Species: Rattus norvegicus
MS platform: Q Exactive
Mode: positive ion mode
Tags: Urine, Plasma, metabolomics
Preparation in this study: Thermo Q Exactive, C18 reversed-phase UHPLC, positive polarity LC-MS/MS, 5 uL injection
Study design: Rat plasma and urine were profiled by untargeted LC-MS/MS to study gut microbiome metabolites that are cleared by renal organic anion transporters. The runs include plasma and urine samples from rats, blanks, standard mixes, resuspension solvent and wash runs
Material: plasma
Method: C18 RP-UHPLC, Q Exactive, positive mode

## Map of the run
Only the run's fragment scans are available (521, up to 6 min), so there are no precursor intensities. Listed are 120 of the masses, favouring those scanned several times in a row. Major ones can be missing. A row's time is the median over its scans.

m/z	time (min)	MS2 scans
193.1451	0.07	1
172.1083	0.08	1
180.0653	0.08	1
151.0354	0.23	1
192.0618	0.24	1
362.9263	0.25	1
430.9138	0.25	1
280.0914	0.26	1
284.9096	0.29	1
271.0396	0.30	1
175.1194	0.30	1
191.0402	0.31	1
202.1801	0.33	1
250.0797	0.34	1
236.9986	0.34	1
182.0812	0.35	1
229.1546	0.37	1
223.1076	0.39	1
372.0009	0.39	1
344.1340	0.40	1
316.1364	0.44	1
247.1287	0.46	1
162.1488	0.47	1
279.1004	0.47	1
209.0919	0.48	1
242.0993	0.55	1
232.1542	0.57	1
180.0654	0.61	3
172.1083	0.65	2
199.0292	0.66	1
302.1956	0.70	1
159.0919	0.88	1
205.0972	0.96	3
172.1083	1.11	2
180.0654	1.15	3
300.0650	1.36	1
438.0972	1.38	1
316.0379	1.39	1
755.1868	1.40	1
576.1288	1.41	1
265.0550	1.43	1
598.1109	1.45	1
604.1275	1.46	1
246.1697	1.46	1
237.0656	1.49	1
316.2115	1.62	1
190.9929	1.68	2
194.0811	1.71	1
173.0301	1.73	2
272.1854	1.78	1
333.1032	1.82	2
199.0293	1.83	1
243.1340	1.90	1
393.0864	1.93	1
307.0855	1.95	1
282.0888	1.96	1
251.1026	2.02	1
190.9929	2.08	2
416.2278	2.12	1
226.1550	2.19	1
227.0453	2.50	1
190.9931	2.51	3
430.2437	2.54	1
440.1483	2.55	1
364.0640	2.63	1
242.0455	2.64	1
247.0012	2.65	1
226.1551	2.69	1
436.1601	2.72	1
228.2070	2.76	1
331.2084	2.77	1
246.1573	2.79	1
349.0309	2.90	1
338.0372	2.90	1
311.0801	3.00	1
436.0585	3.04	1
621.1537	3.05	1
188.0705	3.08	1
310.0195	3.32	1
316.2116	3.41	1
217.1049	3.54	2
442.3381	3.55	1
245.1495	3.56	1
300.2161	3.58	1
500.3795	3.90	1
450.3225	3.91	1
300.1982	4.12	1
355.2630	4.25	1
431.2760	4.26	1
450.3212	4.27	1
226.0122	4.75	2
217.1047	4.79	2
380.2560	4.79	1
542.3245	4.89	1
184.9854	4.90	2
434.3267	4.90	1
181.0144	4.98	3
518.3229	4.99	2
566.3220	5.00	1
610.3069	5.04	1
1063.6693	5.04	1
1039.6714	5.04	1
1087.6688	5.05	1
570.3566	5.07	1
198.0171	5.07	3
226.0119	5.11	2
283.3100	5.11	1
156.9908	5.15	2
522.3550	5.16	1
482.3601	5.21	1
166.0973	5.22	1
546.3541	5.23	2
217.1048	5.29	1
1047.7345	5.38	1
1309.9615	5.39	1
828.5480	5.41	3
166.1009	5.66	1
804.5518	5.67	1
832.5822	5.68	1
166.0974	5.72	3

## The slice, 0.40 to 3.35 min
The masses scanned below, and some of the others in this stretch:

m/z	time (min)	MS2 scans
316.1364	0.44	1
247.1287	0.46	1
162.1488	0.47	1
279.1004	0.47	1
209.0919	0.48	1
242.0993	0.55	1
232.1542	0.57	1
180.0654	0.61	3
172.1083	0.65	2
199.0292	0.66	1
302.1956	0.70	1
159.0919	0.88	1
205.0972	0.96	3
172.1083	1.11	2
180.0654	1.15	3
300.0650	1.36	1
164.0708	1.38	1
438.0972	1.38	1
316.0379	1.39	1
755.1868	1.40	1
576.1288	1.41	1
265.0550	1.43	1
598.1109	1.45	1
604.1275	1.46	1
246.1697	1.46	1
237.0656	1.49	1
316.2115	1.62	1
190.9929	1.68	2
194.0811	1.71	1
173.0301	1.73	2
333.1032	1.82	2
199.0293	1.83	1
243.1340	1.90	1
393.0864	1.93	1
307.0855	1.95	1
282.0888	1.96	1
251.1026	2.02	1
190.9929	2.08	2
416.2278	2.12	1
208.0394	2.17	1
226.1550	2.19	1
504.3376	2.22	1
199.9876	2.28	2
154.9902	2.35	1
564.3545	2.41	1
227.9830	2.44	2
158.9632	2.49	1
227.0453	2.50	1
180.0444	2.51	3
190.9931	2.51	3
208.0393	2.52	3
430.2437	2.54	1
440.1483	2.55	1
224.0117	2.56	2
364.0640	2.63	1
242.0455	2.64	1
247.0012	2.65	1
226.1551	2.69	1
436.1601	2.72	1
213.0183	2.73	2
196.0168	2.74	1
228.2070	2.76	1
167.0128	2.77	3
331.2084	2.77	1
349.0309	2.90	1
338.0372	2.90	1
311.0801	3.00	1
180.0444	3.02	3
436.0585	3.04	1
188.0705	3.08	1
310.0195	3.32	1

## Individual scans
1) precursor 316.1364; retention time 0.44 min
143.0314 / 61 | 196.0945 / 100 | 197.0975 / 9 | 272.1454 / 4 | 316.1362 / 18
Likely formula C12H23NO7 ([M+Na]+, ion C12H23NNaO7+). Estimated probability 0.98.
Ranked candidates for C12H23NO7 [M+Na]+:
CC(C)CC(NC(C=O)C(O)C(O)C(O)CO)C(=O)O 19%
CCC(C)C(NC(C=O)C(O)C(O)C(O)CO)C(=O)O (in silico) 10%
something else 71%
Assigned peaks:
143.0314 C4H8NaO4+ (loss of C8H15NO3)
196.0945 C8H15NNaO3+ (loss of C4H8O4)
316.1362 C12H23NNaO7+ precursor

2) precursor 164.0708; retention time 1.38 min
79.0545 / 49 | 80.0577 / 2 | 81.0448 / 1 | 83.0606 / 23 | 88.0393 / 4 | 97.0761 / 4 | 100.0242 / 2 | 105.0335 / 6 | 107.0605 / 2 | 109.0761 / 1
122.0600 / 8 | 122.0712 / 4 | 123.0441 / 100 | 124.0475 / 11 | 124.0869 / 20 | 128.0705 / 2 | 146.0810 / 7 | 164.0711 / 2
The ion is C9H10NO2+. Estimated probability 0.98.
Assigned peaks:
79.0545 C6H7+ (loss of C3H3NO2)
105.0335 C7H5O+ (loss of C2H5NO)
122.0600 C7H8NO+ (loss of C2H2O)
123.0441 C7H7O2+ (loss of C2H3N)
164.0711 C9H10NO2+ precursor

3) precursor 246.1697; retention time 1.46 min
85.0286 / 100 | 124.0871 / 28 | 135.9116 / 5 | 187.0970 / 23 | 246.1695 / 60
The ion is C12H24NO4+. Estimated probability 0.94.
Assigned peaks:
85.0286 C4H5O2+ (loss of C8H19NO2)
187.0970 C9H15O4+ (loss of C3H9N)
246.1695 C12H24NO4+ precursor

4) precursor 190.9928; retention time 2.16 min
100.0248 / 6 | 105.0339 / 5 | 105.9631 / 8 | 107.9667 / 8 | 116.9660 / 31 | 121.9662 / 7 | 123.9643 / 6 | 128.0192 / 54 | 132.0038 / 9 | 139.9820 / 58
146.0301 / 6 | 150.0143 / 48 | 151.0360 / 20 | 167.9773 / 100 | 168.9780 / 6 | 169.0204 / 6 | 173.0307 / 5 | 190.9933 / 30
Likely inorganic or metal-containing ion. This scan alone may not settle the call. Estimated probability 0.76.

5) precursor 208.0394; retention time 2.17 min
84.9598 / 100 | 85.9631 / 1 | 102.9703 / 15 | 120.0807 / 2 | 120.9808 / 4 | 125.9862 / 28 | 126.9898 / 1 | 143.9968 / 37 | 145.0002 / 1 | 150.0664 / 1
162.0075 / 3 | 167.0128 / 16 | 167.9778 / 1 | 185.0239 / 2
Likely calcium adduct ion: CaC7H10N3O2+. Estimated probability 0.60.

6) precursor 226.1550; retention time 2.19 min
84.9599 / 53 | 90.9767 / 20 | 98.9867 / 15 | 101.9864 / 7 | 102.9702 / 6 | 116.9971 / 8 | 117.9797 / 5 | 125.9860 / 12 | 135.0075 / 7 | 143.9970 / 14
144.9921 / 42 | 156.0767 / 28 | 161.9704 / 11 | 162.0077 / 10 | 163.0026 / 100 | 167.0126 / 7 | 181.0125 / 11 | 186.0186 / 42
Tentative composition C11H20N3O2+. This scan alone may not settle the call. Much of the strong signal is not assigned to this ion.

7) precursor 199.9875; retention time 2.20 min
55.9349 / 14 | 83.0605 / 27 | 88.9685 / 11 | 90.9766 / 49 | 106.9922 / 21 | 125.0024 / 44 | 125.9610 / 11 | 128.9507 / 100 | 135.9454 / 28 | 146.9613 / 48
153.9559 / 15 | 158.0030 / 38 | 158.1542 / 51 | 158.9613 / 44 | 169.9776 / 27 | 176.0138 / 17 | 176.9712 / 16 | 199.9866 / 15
Likely iron adduct ion: FeC5H8N2O3+. Estimated probability 0.93.

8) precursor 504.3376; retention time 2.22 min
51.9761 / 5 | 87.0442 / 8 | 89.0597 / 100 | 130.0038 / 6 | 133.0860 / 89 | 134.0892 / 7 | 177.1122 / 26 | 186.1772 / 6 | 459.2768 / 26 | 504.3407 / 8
[M+NH4]+ of C22H46O11; best candidate, uncertain: CCOCCOCCOCCOCCOCCOCCOCCOCCOCCOCCO. Estimated probability 0.63. Class: Organooxygen compounds.
Ranked candidates for C22H46O11 [M+NH4]+:
CCOCCOCCOCCOCCOCCOCCOCCOCCOCCOCCO 63%
OCCOCCOCCOCCOCCCCOCCOCCOCCOCCOCCO 3%
something else 34%
Assigned peaks:
87.0442 C4H7O2+
89.0597 C4H9O2+
133.0860 C6H13O3+
177.1122 C8H17O4+
504.3407 C22H50NO11+ precursor

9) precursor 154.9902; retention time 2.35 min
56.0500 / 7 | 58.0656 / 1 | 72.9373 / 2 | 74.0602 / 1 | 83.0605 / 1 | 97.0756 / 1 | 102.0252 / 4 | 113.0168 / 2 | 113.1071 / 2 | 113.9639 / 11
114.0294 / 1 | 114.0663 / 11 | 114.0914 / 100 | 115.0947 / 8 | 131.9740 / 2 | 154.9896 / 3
No confident formula. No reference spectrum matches.

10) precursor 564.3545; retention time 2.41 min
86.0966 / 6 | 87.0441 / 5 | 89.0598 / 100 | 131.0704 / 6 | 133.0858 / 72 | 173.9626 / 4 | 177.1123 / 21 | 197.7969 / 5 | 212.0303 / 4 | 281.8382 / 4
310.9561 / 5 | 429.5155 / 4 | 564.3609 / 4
Fragments with one fitting formula: 133.0858 C6H13O3+, 131.0704 C6H11O3+, 89.0598 C4H9O2+, 87.0441 C4H7O2+, 86.0966 C5H12N+. Possible markers: 133.0858 (polyethylene glycol unit), 89.0598 (polyethylene glycol unit). Ranked ion formulas (unconfirmed): C31H50NO8+ 0.12. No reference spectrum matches.

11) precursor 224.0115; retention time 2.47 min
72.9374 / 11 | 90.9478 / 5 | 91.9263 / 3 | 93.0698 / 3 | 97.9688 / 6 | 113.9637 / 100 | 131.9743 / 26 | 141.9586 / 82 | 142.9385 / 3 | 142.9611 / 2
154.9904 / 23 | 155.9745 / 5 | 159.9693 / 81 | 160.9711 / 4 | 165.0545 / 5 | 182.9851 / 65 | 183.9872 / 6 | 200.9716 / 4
Likely inorganic or metal-containing ion. Estimated probability 0.80.

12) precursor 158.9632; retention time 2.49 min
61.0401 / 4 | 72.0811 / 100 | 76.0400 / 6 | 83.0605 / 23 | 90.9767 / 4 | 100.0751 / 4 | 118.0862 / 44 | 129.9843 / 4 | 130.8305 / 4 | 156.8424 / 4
No confident formula. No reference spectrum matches.

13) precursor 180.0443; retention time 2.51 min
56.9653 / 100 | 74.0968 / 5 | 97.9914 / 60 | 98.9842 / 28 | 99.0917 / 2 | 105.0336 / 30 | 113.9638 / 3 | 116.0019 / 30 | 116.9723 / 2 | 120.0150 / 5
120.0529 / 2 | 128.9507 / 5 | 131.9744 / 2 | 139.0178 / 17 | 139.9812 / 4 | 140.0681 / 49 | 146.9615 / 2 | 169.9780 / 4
Likely calcium adduct ion: CaC6H10N3O+. This scan alone may not settle the call. Estimated probability 0.72.

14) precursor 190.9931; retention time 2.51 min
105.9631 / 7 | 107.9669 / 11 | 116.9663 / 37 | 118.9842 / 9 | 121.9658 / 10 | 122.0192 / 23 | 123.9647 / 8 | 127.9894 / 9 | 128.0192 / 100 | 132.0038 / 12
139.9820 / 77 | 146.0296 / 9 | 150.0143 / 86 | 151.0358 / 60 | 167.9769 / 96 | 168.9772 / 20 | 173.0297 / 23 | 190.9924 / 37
Likely inorganic or metal-containing ion. This scan alone may not settle the call. Estimated probability 0.78.

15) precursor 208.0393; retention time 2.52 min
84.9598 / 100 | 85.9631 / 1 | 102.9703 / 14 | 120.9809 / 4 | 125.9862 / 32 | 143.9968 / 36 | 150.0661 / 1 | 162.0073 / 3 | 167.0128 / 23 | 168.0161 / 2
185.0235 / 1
Likely calcium adduct ion: CaC7H10N3O2+. Estimated probability 0.60.

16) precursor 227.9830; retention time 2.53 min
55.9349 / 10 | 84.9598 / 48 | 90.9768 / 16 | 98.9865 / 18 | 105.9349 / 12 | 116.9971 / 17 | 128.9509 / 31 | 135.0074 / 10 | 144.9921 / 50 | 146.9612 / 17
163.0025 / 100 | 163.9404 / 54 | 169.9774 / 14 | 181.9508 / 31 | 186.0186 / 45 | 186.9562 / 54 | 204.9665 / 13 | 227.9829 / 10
Likely inorganic or metal-containing ion. Estimated probability 0.80.

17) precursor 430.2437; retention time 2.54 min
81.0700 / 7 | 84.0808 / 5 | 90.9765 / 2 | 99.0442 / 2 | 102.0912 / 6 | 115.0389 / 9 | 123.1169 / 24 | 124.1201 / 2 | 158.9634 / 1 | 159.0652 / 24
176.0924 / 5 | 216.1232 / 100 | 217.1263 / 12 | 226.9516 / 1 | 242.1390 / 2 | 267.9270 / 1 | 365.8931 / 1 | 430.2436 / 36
Likely COC(=O)CCC(=O)OCCN1C(C)(C)CC(OC(=O)CCC(=O)OC)CC1(C)C (C21H35NO8, [M+H]+). Estimated probability 0.78. Class: Carboxylic acids and derivatives.
Ranked candidates for C21H35NO8 [M+H]+:
COC(=O)CCC(=O)OCCN1C(C)(C)CC(OC(=O)CCC(=O)OC)CC1(C)C 78%
something else 22%
Assigned peaks:
81.0700 C6H9+
84.0808 C5H10N+ tetrahydropyridinium (piperidine type)
102.0912 C5H12NO+
115.0389 C5H7O3+ from *C(=O)CCC(=O)OC
123.1169 C9H15+
159.0652 C7H11O4+ from *CCOC(=O)CCC(=O)OC
176.0924 C7H14NO4+
216.1232 C10H18NO4+
430.2436 C21H36NO8+ precursor

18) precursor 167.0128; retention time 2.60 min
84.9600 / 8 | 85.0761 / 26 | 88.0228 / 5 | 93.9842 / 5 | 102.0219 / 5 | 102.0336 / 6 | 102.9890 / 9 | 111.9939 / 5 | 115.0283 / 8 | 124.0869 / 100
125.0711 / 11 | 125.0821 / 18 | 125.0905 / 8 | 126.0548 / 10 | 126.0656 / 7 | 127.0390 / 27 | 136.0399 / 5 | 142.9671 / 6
Fragments with one fitting formula: 102.0336 C7H4N+. No confident formula. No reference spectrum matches.

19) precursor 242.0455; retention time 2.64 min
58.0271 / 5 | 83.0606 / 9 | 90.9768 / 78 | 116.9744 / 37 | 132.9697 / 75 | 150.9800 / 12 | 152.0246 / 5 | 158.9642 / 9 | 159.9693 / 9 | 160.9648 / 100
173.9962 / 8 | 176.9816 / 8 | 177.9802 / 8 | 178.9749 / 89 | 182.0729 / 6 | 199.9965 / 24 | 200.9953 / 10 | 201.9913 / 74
Likely inorganic or metal-containing ion. Estimated probability 0.80.

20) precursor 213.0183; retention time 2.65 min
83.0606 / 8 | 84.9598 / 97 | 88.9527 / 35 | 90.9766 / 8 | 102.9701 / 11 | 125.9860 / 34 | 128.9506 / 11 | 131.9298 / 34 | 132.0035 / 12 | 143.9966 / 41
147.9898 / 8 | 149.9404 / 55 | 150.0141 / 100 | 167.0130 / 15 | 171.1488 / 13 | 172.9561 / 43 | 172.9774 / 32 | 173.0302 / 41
Neutral losses: CH2O2 to 167.0130. No confident formula. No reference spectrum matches.

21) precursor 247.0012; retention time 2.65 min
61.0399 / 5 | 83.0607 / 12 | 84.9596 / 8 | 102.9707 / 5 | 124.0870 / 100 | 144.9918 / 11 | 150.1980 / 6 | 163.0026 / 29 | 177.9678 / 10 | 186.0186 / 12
No confident formula. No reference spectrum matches.

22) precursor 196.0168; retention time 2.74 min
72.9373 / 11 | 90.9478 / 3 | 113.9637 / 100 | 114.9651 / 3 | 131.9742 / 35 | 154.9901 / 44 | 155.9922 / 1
Likely inorganic or metal-containing ion. Estimated probability 0.80.

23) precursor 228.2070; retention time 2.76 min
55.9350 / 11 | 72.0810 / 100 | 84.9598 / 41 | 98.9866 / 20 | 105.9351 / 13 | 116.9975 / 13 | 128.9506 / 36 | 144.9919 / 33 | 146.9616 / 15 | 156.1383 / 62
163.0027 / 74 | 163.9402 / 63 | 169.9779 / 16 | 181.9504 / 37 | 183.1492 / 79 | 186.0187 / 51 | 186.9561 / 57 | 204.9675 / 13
Tentative composition C12H26N3O+. This spectrum alone may not be enough to confirm it. Much of the strong signal is not assigned to this ion.

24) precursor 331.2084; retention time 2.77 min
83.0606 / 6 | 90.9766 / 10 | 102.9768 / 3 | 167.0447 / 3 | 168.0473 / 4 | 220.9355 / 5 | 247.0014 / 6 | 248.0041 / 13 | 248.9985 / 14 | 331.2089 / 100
Tentative composition C15H32NaO6+. This ion alone may not settle the call.

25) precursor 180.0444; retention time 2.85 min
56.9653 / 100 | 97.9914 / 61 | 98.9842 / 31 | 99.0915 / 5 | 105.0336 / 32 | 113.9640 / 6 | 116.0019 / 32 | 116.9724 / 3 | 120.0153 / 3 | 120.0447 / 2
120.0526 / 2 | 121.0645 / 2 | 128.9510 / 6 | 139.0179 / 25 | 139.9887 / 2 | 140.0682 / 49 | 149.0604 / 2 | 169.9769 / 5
Likely calcium adduct ion: CaC6H10N3O+. Estimated probability 0.73.

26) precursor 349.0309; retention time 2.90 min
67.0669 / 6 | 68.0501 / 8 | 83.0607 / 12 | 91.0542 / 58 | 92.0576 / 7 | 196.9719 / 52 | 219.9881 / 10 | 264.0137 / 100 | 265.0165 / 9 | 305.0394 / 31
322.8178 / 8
Fragments with one fitting formula: 91.0542 C7H7+, 83.0607 C4H7N2+, 68.0501 C4H6N+. Possible markers: 91.0542 (benzyl or tropylium). No confident formula. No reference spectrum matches.

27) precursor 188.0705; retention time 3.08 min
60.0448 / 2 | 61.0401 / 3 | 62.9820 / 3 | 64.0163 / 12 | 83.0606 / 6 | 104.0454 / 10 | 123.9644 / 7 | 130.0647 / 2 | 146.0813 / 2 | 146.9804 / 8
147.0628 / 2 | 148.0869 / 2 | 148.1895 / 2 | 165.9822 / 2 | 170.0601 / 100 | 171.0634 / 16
The ion is C11H10NO2+. Estimated probability 0.99.
Assigned peaks:
170.0601 C11H8NO+ (loss of H2O)

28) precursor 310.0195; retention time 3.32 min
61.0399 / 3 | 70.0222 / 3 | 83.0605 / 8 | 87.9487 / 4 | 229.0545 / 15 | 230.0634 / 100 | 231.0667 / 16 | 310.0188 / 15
Neutral losses: SO3 to 230.0634. Fragments with one fitting formula: 83.0605 C4H7N2+. No confident formula. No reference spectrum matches.

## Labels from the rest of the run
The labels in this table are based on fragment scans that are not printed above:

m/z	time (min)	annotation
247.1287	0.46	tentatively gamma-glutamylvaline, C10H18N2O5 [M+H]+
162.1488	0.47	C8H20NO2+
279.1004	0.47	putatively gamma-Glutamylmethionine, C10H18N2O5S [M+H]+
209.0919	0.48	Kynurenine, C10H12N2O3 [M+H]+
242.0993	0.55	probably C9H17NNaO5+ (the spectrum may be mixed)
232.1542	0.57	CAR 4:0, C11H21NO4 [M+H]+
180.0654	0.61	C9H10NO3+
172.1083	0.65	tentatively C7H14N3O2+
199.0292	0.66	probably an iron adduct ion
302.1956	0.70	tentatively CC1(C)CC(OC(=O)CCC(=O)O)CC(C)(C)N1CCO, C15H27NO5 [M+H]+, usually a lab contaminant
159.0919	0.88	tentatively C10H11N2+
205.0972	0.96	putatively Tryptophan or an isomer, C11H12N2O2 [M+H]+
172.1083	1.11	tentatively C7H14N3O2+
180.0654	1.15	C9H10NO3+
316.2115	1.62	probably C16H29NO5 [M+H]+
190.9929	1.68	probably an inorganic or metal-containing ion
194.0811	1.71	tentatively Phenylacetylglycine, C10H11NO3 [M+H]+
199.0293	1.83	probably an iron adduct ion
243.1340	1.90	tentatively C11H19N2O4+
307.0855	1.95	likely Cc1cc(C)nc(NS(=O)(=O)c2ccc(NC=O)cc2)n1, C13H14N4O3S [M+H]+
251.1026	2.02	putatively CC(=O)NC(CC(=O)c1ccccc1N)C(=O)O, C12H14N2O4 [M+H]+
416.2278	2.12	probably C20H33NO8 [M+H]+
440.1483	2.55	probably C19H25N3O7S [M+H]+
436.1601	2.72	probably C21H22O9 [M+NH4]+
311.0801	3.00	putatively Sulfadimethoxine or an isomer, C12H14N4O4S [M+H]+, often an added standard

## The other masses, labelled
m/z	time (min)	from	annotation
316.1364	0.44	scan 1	probably C12H23NO7 [M+Na]+
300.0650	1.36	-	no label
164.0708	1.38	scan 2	C9H10NO2+
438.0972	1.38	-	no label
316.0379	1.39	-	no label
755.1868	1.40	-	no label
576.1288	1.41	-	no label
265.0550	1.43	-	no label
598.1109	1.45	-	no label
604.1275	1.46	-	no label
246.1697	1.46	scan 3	C12H24NO4+
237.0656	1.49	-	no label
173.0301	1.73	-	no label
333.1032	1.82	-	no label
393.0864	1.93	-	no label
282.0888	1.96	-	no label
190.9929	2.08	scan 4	probably an inorganic or metal-containing ion
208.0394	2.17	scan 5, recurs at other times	probably a calcium adduct ion (perhaps background, or a peak's tail)
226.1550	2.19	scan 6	tentatively C11H20N3O2+ (the spectrum may be mixed)
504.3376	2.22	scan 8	tentatively CCOCCOCCOCCOCCOCCOCCOCCOCCOCCOCCO, C22H46O11 [M+NH4]+, usually a lab contaminant
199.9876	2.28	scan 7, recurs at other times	probably an iron adduct ion (perhaps background, or a peak's tail)
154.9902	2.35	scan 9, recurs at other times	no label (perhaps background, or a peak's tail)
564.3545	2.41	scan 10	no label
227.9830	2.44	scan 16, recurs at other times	probably an inorganic or metal-containing ion (perhaps background, or a peak's tail)
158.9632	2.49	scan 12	no label
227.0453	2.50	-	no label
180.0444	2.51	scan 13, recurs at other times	probably a calcium adduct ion (perhaps background, or a peak's tail)
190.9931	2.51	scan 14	probably an inorganic or metal-containing ion
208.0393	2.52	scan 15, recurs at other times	probably a calcium adduct ion (perhaps background, or a peak's tail)
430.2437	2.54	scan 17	likely COC(=O)CCC(=O)OCCN1C(C)(C)CC(OC(=O)CCC(=O)OC)CC1(C)C, C21H35NO8 [M+H]+, usually a lab contaminant
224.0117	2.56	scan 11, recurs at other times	probably an inorganic or metal-containing ion (perhaps background, or a peak's tail)
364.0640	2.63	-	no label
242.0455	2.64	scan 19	probably an inorganic or metal-containing ion
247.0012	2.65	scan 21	no label
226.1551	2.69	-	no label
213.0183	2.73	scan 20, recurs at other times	no label (perhaps background, or a peak's tail)
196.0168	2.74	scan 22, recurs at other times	probably an inorganic or metal-containing ion (perhaps background, or a peak's tail)
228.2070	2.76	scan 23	tentatively C12H26N3O+ (the spectrum may be mixed)
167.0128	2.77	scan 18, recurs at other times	no label (perhaps background, or a peak's tail)
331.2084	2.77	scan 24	tentatively C15H32NaO6+
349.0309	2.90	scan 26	no label
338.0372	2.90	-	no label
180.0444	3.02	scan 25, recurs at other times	probably a calcium adduct ion (perhaps background, or a peak's tail)
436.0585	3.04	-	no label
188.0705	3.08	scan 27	C11H10NO2+
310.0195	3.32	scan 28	no label